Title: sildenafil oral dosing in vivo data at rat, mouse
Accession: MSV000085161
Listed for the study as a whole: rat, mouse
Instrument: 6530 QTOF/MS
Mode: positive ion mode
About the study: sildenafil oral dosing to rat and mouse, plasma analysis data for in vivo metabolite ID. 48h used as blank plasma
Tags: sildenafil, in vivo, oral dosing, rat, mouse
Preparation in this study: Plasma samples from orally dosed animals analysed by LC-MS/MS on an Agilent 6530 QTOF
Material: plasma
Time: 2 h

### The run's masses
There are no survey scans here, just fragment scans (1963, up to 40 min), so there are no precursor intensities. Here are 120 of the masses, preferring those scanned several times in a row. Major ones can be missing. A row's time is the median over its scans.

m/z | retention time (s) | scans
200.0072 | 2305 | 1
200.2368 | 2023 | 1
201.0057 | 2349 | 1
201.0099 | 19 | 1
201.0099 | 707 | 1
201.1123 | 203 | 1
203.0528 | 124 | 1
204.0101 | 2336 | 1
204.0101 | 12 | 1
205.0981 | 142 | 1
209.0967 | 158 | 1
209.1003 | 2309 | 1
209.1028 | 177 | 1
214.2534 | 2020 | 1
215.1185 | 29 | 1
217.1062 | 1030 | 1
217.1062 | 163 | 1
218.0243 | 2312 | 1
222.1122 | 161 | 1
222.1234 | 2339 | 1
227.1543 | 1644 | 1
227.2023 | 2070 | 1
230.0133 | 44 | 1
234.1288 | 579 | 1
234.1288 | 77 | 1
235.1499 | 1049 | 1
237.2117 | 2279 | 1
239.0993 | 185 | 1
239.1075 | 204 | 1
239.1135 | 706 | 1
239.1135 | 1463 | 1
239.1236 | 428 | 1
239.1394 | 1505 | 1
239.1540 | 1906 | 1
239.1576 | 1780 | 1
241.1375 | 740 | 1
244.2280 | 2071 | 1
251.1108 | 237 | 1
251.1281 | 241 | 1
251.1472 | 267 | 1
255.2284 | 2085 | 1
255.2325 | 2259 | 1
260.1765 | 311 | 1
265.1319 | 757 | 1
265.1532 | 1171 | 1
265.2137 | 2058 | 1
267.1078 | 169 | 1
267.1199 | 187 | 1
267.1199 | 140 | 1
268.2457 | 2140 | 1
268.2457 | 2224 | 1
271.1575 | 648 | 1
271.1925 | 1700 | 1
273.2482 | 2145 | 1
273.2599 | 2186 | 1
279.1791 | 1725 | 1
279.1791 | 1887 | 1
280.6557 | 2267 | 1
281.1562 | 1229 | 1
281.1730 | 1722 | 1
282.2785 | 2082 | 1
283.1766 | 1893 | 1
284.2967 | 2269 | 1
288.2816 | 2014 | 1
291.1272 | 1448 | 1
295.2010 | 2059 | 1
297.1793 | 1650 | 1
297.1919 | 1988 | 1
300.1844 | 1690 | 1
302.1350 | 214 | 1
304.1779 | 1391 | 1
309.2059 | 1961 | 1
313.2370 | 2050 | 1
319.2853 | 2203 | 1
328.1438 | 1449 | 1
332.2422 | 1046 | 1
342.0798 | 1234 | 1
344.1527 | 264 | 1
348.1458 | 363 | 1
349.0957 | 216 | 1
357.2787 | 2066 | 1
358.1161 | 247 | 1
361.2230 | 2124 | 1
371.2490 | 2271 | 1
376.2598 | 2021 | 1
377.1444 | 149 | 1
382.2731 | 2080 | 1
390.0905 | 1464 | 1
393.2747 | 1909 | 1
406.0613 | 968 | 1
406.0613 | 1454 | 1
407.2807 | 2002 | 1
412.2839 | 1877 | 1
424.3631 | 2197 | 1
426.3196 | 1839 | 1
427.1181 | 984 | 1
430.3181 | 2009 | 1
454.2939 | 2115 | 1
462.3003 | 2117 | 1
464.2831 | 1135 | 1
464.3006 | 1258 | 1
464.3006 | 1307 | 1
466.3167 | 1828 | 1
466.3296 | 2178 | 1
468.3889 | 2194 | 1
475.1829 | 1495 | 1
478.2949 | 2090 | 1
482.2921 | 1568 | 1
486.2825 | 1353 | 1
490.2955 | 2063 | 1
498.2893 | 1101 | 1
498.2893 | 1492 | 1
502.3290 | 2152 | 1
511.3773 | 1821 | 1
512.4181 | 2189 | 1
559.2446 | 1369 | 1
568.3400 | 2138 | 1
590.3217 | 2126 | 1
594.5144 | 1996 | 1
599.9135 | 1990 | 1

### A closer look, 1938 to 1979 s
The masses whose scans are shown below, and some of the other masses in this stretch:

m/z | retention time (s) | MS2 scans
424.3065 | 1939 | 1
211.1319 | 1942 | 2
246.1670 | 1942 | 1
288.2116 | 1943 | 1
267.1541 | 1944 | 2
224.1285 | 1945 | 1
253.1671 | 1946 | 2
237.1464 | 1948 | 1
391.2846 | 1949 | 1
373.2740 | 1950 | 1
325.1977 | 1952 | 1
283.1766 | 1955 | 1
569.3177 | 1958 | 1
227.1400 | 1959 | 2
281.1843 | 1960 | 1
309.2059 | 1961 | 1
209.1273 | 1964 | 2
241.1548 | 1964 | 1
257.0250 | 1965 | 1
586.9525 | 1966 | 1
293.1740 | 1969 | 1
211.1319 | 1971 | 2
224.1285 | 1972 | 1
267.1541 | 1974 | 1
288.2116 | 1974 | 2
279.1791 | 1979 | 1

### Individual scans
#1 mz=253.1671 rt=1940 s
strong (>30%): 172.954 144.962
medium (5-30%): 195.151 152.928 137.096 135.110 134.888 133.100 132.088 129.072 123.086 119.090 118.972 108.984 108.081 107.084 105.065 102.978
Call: Small ions: 108.081 C7H10N+, 105.065 C3H9N2O2+.

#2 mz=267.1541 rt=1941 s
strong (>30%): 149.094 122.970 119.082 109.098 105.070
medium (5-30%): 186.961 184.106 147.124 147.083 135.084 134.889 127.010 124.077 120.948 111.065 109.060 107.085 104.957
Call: Small ions: 147.124 C5H15N4O+, 124.077 C7H10NO+, 105.070 C8H9+.

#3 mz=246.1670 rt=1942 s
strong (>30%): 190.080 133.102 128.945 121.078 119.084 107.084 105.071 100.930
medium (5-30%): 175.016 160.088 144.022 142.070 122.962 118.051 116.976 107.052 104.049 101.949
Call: Unknown.

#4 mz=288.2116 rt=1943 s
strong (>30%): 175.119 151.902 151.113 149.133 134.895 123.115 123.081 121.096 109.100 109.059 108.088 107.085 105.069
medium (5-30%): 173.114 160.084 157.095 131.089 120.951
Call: Unknown.

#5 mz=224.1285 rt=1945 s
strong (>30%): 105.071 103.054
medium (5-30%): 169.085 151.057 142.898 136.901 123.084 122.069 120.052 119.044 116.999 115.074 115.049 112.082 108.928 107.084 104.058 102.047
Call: Ion formula C12H18NO3+; adduct and structure open. Some main peaks are unassigned, so the spectrum may be mixed.

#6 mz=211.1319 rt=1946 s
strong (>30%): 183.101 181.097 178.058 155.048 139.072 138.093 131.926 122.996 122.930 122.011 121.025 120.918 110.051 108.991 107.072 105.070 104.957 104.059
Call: Losses from the precursor: C2H4 to 183.101. Small ions: 105.070 C8H9+.

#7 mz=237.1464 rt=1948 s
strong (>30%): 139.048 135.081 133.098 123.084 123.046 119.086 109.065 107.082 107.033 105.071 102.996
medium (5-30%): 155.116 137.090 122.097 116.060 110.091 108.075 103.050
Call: No annotation.

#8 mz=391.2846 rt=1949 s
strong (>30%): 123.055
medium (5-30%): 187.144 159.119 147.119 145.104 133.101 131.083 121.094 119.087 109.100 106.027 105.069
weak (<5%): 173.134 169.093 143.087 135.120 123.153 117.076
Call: C24H39O4+; most likely C24H38O4 as [M+H]+. No structure assigned. Some main peaks are unassigned, so the spectrum may be mixed.

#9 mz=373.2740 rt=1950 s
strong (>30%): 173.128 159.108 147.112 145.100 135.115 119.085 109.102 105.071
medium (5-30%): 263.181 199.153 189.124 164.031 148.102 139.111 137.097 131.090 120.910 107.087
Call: Ion formula C24H37O3+; adduct and structure open. Some main peaks are unassigned, so the spectrum may be mixed.

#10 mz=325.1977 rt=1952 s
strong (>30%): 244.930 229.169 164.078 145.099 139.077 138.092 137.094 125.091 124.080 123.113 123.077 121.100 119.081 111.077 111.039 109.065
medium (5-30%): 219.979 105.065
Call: Small ions: 119.081 C4H11N2O2+, 109.065 C7H9O+.

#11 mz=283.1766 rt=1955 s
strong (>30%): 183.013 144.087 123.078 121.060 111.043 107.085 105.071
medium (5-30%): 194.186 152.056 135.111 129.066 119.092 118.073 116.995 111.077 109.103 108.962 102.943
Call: Small ions: 129.066 C5H9N2O2+, 107.085 C8H11+.

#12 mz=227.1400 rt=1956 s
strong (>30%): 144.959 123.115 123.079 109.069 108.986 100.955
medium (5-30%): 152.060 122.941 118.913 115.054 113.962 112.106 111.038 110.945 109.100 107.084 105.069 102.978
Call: No annotation.

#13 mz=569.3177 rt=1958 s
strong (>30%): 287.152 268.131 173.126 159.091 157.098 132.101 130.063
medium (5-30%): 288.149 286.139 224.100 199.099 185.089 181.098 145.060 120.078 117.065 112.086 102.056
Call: Small ions: 145.060 C5H9N2O3+, 117.065 C4H9N2O2+, 102.056 C4H8NO2+.

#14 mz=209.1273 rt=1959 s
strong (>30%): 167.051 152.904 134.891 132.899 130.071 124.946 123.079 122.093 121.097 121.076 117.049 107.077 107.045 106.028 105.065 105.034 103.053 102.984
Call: Small ions: 121.097 C4H13N2O2+.

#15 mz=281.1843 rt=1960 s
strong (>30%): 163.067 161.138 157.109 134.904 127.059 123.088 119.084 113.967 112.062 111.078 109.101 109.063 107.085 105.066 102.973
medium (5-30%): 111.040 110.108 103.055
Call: Small ions: 109.101 C8H13+, 107.085 C8H11+.

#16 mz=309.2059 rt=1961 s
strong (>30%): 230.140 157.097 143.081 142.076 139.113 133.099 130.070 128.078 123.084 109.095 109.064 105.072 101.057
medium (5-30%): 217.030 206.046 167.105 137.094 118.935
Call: Best ion formula, uncertain: C18H29O4+. Some main peaks are unassigned, so the spectrum may be mixed.

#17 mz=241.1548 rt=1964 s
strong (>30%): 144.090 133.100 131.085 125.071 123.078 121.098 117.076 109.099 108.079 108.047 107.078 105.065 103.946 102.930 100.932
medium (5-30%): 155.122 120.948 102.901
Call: Best ion formula, uncertain: C12H21N2O3+. A better scan would help confirm this. Some main peaks are unassigned, so the spectrum may be mixed.

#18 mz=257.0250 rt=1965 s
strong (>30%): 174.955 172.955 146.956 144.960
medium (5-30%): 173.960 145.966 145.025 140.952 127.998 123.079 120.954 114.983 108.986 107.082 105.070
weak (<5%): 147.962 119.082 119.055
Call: Reads as inorganic or metal-containing ion. Estimated probability 0.80.

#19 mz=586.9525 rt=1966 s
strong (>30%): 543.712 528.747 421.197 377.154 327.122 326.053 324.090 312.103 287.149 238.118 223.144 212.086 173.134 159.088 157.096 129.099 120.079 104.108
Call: Small ions: 173.134 C13H17+, 104.108 C5H14NO+. Possible markers: 104.108 (choline).

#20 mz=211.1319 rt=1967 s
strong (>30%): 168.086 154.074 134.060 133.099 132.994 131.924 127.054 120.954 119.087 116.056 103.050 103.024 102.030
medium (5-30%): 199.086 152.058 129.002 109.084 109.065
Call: Losses from the precursor: C3H9N to 152.058.

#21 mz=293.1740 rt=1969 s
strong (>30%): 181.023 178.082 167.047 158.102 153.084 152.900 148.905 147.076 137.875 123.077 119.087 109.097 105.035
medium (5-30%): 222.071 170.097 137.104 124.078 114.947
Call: Best ion formula, uncertain: C17H25O4+. A better scan would help confirm this. Some main peaks are unassigned, so the spectrum may be mixed.

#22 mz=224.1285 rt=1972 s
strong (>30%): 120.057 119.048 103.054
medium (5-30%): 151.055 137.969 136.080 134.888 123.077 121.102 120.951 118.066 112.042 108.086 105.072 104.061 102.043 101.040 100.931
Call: Best ion formula, uncertain: C12H18NO3+.

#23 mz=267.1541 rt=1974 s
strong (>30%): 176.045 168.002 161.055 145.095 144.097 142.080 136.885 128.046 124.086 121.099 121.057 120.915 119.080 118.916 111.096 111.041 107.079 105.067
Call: Small ions: 124.086 C6H10N3+.

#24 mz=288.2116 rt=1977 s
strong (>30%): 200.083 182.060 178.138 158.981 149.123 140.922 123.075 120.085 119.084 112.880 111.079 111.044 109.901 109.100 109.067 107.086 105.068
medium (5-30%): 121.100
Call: Unassigned.

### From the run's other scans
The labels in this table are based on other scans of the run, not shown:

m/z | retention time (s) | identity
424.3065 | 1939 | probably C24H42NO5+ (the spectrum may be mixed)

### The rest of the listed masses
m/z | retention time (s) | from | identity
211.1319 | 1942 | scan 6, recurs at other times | not assigned (perhaps background, or a peak's tail)
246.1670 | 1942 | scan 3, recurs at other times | not assigned (perhaps background, or a peak's tail)
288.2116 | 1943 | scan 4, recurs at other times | not assigned (perhaps background, or a peak's tail)
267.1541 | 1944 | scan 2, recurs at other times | not assigned (perhaps background, or a peak's tail)
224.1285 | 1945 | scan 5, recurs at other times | probably C12H18NO3+ (the spectrum may be mixed) (perhaps background, or a peak's tail)
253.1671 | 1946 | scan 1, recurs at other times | not assigned (perhaps background, or a peak's tail)
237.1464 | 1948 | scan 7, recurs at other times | not assigned (perhaps background, or a peak's tail)
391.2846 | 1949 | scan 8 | probably C24H38O4 [M+H]+ (the spectrum may be mixed)
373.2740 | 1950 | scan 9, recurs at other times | probably C24H37O3+ (the spectrum may be mixed) (perhaps background, or a peak's tail)
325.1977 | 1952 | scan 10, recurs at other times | not assigned (perhaps background, or a peak's tail)
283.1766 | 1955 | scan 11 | not assigned
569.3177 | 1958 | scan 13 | not assigned
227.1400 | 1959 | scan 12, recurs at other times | not assigned (perhaps background, or a peak's tail)
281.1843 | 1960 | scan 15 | not assigned
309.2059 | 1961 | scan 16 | tentatively C18H29O4+ (the spectrum may be mixed)
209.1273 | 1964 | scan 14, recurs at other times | not assigned (perhaps background, or a peak's tail)
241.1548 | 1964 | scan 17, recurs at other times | tentatively C12H21N2O3+ (the spectrum may be mixed) (perhaps background, or a peak's tail)
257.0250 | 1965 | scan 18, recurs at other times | probably an inorganic or metal-containing ion (perhaps background, or a peak's tail)
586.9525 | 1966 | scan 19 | not assigned
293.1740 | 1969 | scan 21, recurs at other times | tentatively C17H25O4+ (the spectrum may be mixed) (perhaps background, or a peak's tail)
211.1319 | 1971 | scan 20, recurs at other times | not assigned (perhaps background, or a peak's tail)
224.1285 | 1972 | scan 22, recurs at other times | tentatively C12H18NO3+ (perhaps background, or a peak's tail)
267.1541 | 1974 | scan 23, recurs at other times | not assigned (perhaps background, or a peak's tail)
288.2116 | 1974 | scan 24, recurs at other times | not assigned (perhaps background, or a peak's tail)
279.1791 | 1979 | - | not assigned